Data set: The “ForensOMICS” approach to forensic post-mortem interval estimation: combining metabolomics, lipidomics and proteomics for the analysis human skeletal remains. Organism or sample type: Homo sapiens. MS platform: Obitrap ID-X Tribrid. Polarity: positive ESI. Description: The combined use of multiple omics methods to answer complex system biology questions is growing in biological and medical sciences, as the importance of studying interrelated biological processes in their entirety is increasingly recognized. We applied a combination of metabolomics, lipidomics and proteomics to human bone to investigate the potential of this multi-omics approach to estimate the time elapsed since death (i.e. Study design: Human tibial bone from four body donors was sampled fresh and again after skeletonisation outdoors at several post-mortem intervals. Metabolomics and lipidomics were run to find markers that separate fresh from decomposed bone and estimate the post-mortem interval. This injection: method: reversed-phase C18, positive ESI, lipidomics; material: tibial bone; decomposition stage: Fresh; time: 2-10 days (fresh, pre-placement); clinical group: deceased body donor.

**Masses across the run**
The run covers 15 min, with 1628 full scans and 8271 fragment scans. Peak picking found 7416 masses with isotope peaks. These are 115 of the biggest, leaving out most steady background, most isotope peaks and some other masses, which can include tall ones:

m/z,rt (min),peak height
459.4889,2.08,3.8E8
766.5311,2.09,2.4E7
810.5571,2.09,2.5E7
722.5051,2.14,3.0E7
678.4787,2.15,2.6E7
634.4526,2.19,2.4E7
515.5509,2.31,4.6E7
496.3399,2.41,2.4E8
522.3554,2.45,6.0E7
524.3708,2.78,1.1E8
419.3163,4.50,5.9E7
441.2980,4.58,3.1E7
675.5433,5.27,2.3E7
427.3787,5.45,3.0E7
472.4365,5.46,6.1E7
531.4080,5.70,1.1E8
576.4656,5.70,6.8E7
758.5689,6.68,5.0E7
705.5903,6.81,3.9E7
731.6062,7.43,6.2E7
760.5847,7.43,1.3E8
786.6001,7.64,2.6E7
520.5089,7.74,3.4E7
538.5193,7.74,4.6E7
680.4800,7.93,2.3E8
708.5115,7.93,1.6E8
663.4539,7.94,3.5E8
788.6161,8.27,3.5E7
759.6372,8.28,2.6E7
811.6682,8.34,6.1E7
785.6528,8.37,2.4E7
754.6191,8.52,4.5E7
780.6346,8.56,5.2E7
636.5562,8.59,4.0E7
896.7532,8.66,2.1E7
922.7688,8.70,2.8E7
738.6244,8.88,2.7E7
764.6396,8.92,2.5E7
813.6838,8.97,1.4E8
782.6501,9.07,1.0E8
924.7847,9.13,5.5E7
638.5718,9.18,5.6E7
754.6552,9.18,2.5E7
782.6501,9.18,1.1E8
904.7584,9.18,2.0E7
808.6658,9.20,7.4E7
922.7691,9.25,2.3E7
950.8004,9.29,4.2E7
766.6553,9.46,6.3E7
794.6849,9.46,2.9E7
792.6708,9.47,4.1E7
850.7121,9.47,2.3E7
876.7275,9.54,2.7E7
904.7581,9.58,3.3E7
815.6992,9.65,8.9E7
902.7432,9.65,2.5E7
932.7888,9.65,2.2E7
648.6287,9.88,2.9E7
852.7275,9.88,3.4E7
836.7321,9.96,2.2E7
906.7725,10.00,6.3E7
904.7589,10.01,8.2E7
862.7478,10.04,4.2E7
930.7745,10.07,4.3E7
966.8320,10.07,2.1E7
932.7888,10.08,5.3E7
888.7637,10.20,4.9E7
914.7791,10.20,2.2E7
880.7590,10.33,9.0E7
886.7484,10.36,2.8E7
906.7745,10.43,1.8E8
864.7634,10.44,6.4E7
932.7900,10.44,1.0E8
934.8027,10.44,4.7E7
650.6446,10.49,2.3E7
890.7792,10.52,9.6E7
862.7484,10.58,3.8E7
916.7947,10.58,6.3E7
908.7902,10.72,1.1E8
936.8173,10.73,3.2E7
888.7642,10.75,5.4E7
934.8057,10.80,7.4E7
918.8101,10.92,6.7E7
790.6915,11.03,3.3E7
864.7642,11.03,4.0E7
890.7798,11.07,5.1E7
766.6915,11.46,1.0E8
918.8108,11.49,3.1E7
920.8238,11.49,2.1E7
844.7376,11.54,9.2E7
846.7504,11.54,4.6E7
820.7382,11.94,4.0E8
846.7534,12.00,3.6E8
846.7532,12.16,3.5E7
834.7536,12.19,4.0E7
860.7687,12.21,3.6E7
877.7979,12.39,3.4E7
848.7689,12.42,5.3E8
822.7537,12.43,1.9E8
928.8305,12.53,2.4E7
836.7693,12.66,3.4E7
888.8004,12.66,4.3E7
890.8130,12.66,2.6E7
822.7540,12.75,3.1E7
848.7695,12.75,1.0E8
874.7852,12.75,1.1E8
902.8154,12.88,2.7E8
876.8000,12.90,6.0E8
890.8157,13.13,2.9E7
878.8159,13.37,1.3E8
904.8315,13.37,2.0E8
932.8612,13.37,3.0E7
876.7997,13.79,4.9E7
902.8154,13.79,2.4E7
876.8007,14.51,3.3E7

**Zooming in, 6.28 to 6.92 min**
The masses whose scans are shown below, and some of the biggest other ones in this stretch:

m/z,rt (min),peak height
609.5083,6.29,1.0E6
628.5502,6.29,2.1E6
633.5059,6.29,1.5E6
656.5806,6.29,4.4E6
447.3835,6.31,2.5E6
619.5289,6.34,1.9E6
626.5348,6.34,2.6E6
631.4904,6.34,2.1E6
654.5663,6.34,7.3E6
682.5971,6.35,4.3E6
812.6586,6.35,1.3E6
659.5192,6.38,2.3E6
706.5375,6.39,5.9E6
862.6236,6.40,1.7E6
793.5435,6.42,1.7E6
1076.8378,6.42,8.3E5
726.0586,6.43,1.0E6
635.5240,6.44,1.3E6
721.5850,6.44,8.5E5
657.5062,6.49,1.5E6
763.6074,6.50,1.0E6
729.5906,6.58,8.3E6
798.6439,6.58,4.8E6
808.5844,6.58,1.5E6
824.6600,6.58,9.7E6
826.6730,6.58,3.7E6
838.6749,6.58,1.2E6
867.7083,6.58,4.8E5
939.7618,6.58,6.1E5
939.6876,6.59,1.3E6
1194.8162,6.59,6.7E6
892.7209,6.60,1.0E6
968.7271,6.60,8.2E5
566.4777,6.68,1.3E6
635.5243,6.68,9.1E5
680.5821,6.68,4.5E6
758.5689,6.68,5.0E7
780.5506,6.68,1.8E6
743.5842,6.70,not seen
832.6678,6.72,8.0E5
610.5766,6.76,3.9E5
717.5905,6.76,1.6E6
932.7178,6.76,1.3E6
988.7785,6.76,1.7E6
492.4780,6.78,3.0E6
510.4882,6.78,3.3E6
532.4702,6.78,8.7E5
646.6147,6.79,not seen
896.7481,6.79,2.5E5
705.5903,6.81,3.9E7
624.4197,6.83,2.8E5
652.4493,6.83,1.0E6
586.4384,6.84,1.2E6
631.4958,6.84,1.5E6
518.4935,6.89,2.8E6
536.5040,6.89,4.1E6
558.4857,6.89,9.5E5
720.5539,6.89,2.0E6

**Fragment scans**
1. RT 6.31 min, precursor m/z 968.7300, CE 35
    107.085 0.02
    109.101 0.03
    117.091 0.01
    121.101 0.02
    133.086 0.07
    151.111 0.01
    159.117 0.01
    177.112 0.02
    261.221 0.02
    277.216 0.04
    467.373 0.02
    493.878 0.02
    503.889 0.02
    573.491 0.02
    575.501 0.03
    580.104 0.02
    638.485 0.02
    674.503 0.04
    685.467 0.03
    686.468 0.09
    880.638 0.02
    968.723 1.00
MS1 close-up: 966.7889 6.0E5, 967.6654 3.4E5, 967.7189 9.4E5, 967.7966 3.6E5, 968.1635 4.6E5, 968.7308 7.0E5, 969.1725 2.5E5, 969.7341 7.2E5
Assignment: Small ions: 151.111 C10H15O+, 121.101 C9H13+, 117.091 C6H13O2+, 109.101 C8H13+, 107.085 C8H11+. The spectrum may be mixed.

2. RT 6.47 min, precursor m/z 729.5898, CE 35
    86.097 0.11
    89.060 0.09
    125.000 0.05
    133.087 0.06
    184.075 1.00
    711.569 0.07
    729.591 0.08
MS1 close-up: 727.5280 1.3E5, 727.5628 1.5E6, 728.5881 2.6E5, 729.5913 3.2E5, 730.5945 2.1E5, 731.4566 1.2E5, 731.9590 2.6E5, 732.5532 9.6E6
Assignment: [M+H]+ of SM 36:2;O2, C41H81N2O6P. Confidence 0.96.
Assigned peaks: m/z 729.591 precursor | m/z 125.000 C2H6O4P+ | m/z 86.097 C5H12N+

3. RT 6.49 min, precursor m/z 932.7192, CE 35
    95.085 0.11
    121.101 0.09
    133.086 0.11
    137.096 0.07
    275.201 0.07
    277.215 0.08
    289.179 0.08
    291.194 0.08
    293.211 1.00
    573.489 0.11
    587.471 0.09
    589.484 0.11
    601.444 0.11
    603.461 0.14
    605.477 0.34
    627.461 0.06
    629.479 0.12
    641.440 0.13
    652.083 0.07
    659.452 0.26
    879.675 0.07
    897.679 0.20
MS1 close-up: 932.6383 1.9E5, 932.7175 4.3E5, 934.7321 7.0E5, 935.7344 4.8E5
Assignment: Neutral losses: H2O + NH3 to 897.679. Small ions: 137.096 C9H13O+, 121.101 C9H13+, 95.085 C7H11+.

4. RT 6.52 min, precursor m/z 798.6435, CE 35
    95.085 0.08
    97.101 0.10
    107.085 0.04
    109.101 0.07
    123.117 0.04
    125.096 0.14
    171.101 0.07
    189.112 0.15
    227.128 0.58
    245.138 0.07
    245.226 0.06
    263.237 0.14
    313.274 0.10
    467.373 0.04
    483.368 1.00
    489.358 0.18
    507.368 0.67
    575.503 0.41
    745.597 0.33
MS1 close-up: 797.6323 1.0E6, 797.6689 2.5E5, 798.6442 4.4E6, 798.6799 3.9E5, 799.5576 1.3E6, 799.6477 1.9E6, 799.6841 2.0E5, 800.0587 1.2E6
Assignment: Tentative composition C46H88NO9+. Confidence 0.69.
Assigned peaks: m/z 745.597 C46H81O7+ loss of 2 H2O + NH3 | m/z 575.503 C37H67O4+ | m/z 483.368 C28H51O6+ | m/z 467.373 C28H51O5+ | m/z 313.274 C19H37O3+ | m/z 263.237 C18H31O+ | m/z 245.226 C18H29+ | m/z 245.138 C12H21O5+ | m/z 227.128 C12H19O4+ | m/z 189.112 C9H17O4+ | m/z 171.101 C9H15O3+ | m/z 125.096 C8H13O+ | m/z 123.117 C9H15+ | m/z 109.101 C8H13+ | m/z 107.085 C8H11+ | m/z 97.101 C7H13+ | m/z 95.085 C7H11+

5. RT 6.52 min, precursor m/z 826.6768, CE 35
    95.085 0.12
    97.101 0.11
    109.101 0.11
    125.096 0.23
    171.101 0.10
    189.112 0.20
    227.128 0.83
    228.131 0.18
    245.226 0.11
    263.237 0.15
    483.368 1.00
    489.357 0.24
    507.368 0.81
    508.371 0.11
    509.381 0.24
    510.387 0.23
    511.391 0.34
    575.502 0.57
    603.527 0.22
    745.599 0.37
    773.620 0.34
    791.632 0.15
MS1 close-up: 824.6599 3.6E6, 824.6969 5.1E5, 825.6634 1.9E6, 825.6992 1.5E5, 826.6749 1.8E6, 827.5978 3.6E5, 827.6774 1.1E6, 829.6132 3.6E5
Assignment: Small ions: 171.101 C9H15O3+, 125.096 C8H13O+, 109.101 C8H13+, 97.101 C7H13+, 95.085 C7H11+.

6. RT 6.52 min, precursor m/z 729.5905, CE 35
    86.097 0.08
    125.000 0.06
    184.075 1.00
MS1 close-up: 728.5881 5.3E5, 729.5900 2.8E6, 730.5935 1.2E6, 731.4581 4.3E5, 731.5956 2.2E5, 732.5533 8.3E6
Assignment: [M+H]+ of SM 36:2;O2, C41H81N2O6P. Confidence 0.97.
Assigned peaks: m/z 125.000 C2H6O4P+ | m/z 86.097 C5H12N+

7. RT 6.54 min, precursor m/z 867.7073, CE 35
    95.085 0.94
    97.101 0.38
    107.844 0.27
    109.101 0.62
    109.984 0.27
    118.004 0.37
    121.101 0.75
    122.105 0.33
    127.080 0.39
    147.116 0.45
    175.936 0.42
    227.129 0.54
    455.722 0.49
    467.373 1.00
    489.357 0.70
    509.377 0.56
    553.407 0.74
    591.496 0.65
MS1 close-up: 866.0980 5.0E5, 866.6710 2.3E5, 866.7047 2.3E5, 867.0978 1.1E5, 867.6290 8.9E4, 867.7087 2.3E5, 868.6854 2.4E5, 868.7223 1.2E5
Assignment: Tentative composition C53H96NaO7+. The call may need more than this one scan. Confidence 0.61.
Assigned peaks: m/z 489.357 C30H49O5+ | m/z 467.373 C28H51O5+ | m/z 147.116 C11H15+ | m/z 121.101 C9H13+ | m/z 109.101 C8H13+ | m/z 97.101 C7H13+ | m/z 95.085 C7H11+

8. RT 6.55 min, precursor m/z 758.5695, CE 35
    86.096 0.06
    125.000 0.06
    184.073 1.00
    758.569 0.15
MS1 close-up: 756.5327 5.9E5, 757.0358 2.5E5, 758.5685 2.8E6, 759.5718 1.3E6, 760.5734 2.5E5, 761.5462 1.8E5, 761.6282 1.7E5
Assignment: [M+H]+ of PC 34:2, C42H80NO8P. Confidence 0.99.
Assigned peaks: m/z 758.569 precursor | m/z 184.073 C5H15NO4P+ | m/z 125.000 C2H6O4P+ | m/z 86.096 C5H12N+

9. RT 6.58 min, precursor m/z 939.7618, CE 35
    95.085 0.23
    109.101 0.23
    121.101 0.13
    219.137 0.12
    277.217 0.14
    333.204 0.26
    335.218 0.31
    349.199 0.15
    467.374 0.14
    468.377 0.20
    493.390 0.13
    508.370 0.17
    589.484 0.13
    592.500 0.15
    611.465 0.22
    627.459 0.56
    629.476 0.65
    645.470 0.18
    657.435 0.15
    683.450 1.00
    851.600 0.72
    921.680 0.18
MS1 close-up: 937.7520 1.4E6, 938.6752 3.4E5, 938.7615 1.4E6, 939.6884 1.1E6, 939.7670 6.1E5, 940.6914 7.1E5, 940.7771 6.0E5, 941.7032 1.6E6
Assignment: Small ions: 121.101 C9H13+, 109.101 C8H13+, 95.085 C7H11+. The spectrum may be mixed.

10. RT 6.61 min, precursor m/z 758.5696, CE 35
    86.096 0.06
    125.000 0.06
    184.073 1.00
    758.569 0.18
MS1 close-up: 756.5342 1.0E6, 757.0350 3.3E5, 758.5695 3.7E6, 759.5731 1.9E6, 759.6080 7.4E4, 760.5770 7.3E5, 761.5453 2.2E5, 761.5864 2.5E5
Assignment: [M+H]+ of PC 34:2, C42H80NO8P. Confidence 0.99.
Assigned peaks: m/z 758.569 precursor | m/z 184.073 C5H15NO4P+ | m/z 125.000 C2H6O4P+ | m/z 86.096 C5H12N+

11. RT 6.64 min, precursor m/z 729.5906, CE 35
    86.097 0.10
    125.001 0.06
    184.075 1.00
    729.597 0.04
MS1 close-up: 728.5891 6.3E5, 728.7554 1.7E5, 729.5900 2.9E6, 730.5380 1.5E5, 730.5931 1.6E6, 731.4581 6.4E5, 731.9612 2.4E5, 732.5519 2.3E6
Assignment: [M+H]+ of SM 36:2;O2, C41H81N2O6P. Confidence 1.00.
Assigned peaks: m/z 729.597 precursor | m/z 125.001 C2H6O4P+ | m/z 86.097 C5H12N+

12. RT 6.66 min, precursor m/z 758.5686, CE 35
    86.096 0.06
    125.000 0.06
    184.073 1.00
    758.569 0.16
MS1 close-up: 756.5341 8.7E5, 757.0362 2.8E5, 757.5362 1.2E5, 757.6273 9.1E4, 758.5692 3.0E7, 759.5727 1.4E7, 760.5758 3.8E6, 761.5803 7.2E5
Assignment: [M+H]+ of PC 34:2, C42H80NO8P. Confidence 0.99.
Assigned peaks: m/z 758.569 precursor | m/z 184.073 C5H15NO4P+ | m/z 125.000 C2H6O4P+ | m/z 86.096 C5H12N+

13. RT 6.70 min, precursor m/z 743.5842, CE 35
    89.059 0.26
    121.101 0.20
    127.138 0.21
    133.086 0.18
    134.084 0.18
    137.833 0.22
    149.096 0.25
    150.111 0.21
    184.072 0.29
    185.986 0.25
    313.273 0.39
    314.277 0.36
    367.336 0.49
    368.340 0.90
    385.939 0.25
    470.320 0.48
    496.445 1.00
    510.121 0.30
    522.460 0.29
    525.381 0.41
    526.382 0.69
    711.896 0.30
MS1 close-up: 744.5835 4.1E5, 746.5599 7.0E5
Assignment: Small ions: 149.096 C10H13O+, 121.101 C9H13+, 89.059 C4H9O2+.

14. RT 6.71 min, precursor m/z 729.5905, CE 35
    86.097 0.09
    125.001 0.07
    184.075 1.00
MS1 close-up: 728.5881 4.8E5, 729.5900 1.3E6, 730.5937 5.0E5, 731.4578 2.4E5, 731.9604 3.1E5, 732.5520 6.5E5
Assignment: C41H82N2O6P+; most likely C41H81N2O6P as [M+H]+. No structure assigned. Confidence 0.96. Likely class: Sphingolipids.
Assigned peaks: m/z 125.001 C2H6O4P+ | m/z 86.097 C5H12N+

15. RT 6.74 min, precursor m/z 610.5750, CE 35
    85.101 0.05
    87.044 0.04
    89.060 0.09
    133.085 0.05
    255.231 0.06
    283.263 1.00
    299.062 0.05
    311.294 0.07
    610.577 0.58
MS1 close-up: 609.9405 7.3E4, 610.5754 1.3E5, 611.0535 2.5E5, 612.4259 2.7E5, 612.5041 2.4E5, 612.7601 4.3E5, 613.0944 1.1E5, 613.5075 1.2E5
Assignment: Composition C38H76NO4+; not identified further. Confidence 0.99.
Assigned peaks: m/z 610.577 precursor | m/z 311.294 C20H39O2+ | m/z 283.263 C18H35O2+ | m/z 255.231 C16H31O2+ | m/z 87.044 C4H7O2+ | m/z 85.101 C6H13+

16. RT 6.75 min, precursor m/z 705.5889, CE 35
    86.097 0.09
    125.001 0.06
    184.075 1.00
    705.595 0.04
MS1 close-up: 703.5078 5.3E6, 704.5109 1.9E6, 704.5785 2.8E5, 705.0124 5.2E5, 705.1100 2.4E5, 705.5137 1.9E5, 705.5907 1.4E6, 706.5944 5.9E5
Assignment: Composition C39H82N2O6P+; not identified further. Confidence 1.00. Likely class: Sphingolipids.
Assigned peaks: m/z 705.595 precursor | m/z 125.001 C2H6O4P+ | m/z 86.097 C5H12N+

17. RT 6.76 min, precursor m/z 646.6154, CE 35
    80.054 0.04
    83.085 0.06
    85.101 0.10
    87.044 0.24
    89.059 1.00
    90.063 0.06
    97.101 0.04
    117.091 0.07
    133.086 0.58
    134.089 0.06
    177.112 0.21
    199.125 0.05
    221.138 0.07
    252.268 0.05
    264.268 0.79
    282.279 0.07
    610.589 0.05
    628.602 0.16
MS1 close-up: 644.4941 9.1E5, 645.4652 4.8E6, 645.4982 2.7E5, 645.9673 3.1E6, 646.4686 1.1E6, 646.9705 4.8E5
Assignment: ceramide; Cer 18:1;O2/24:2; C42H79NO3; [M+H]+.
Assigned peaks: m/z 628.602 C42H78NO2+ loss of H2O | m/z 610.589 C42H76NO+ loss of 2 H2O | m/z 282.279 C18H36NO+ | m/z 264.268 C18H34N+ | m/z 252.268 C17H34N+ | m/z 117.091 C6H13O2+ | m/z 97.101 C7H13+ | m/z 87.044 C4H7O2+ | m/z 85.101 C6H13+ | m/z 83.085 C6H11+

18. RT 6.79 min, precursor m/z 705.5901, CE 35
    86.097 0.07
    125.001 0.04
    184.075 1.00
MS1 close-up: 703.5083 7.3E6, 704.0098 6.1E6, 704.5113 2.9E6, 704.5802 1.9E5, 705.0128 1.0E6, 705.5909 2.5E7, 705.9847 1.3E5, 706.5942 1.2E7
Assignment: Composition C39H82N2O6P+; not identified further. Confidence 1.00. Likely class: Sphingolipids.
Assigned peaks: m/z 125.001 C2H6O4P+ | m/z 86.097 C5H12N+

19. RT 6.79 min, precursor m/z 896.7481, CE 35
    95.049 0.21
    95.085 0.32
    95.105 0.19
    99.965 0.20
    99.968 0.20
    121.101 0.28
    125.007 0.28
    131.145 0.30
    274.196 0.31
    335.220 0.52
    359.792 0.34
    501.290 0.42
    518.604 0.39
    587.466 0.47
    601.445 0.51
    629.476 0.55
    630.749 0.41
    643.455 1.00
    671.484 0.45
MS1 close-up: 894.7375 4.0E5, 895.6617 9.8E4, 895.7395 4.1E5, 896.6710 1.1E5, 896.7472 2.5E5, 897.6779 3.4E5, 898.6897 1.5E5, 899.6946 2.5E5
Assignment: Small ions: 121.101 C9H13+, 95.085 C7H11+, 95.049 C6H7O+.

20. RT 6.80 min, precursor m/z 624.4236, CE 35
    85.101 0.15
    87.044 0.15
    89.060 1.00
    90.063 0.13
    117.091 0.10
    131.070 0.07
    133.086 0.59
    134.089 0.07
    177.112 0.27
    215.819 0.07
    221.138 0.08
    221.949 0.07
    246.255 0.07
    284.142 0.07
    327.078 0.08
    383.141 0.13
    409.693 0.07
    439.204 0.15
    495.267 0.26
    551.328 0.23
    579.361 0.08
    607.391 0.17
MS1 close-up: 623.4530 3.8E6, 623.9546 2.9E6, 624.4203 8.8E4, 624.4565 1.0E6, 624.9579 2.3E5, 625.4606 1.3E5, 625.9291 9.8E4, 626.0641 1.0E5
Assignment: Small ions: 131.070 C6H11O3+, 117.091 C6H13O2+, 89.060 C4H9O2+, 87.044 C4H7O2+, 85.101 C6H13+. The spectrum may be mixed.

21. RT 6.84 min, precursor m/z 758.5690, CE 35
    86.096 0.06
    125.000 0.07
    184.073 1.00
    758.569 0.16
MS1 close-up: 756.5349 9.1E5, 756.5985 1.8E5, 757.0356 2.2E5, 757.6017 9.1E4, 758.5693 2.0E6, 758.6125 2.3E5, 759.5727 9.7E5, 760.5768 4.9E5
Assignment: Level 3: PC 34:2 | C42H80NO8P | [M+H]+. Only the total of carbons and double bonds is known.
Assigned peaks: m/z 758.569 precursor | m/z 184.073 C5H15NO4P+ | m/z 125.000 C2H6O4P+ | m/z 86.096 C5H12N+

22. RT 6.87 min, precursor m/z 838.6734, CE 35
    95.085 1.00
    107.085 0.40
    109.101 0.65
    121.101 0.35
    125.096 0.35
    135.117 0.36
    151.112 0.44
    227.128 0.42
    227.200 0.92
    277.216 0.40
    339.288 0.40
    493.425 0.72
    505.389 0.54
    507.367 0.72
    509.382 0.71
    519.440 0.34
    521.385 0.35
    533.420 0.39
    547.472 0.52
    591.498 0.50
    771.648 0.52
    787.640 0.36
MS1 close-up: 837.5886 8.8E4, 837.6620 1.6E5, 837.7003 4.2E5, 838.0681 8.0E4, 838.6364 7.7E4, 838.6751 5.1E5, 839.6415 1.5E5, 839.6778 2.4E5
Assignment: Small ions: 151.112 C10H15O+, 135.117 C10H15+, 125.096 C8H13O+, 121.101 C9H13+, 109.101 C8H13+, 107.085 C8H11+, 95.085 C7H11+.

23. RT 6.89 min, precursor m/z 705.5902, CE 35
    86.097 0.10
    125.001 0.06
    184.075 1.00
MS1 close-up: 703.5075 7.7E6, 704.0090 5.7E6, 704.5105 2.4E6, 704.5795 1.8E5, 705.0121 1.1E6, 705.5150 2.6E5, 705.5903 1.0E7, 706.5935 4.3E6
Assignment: Composition C39H82N2O6P+; not identified further. Confidence 1.00. Likely class: Sphingolipids.
Assigned peaks: m/z 86.097 C5H12N+

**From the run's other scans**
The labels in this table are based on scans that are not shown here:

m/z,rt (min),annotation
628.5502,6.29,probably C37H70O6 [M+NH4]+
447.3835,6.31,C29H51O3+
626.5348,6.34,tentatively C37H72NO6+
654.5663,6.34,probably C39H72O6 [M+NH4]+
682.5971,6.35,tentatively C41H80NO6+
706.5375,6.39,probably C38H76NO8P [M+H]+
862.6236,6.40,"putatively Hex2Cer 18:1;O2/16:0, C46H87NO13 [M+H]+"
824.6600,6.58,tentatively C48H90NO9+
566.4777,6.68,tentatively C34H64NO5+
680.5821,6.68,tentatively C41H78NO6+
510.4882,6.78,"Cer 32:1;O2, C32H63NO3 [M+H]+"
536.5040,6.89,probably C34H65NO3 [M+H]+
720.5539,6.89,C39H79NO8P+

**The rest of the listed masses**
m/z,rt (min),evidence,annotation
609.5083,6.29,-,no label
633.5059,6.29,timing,probably [M+Na]+ of the molecule that gives 628.5502 (C37H70O6)
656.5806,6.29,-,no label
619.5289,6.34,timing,probably [M+H-H2O]+ of the molecule that gives 654.5663 (C39H72O6)
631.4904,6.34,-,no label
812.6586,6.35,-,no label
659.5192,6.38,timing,probably [M+Na]+ of the molecule that gives 654.5663 (C39H72O6)
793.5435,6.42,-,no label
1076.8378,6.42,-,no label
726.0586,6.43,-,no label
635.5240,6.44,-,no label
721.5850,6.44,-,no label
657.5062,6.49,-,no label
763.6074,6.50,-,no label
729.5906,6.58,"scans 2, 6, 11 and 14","SM 36:2;O2, C41H81N2O6P [M+H]+"
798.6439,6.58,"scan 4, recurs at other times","tentatively C46H88NO9+ (perhaps background, or a peak's tail)"
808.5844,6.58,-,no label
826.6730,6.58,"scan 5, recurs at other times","no label (perhaps background, or a peak's tail)"
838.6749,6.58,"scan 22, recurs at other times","no label (perhaps background, or a peak's tail)"
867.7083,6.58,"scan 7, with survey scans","probably an isotope peak of 866.7051, and not the ion that its scan alone suggests"
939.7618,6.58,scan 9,no label
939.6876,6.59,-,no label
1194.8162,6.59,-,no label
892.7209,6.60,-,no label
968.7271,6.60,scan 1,no label
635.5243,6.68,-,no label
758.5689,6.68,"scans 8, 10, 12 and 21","PC 34:2, C42H80NO8P [M+H]+"
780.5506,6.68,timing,probably [M+Na]+ of the molecule that gives 758.5689 (PC 34:2)
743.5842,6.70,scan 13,no label
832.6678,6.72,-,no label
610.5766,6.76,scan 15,C38H76NO4+
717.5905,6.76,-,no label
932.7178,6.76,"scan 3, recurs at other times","no label (perhaps background, or a peak's tail)"
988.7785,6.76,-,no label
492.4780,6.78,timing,probably [M+H-H2O]+ of the molecule that gives 510.4882 (Cer 32:1;O2)
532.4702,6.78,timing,probably [M+Na]+ of the molecule that gives 510.4882 (Cer 32:1;O2)
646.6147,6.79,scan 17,"Cer 18:1;O2/24:2, C42H79NO3 [M+H]+ (not in the survey scan, so doubtful)"
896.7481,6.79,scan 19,no label
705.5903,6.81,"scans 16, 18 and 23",C39H82N2O6P+
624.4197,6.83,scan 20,no label
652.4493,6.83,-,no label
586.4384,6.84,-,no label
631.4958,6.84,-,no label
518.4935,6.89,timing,probably [M+H-H2O]+ of the molecule that gives 536.5040 (C34H65NO3)
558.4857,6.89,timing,probably [M+Na]+ of the molecule that gives 536.5040 (C34H65NO3)

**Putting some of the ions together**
- At 6.29 min, 2 masses probably come from one molecule, C37H70O6: 628.5502 [M+NH4]+ and 633.5059 [M+Na]+.
- At 6.34 min, 3 masses probably come from one molecule, C39H72O6: 654.5663 [M+NH4]+, 659.5192 [M+Na]+ and 619.5289 [M+H-H2O]+.
- At 6.68 min, 2 masses probably come from one molecule, PC 34:2 (C42H80NO8P): 758.5689 [M+H]+ and 780.5506 [M+Na]+.
- At 6.78 min, 3 masses probably come from one molecule, Cer 32:1;O2 (C32H63NO3): 510.4882 [M+H]+, 532.4702 [M+Na]+ and 492.4780 [M+H-H2O]+.
- At 6.89 min, 3 masses probably come from one molecule, C34H65NO3: 536.5040 [M+H]+, 558.4857 [M+Na]+ and 518.4935 [M+H-H2O]+.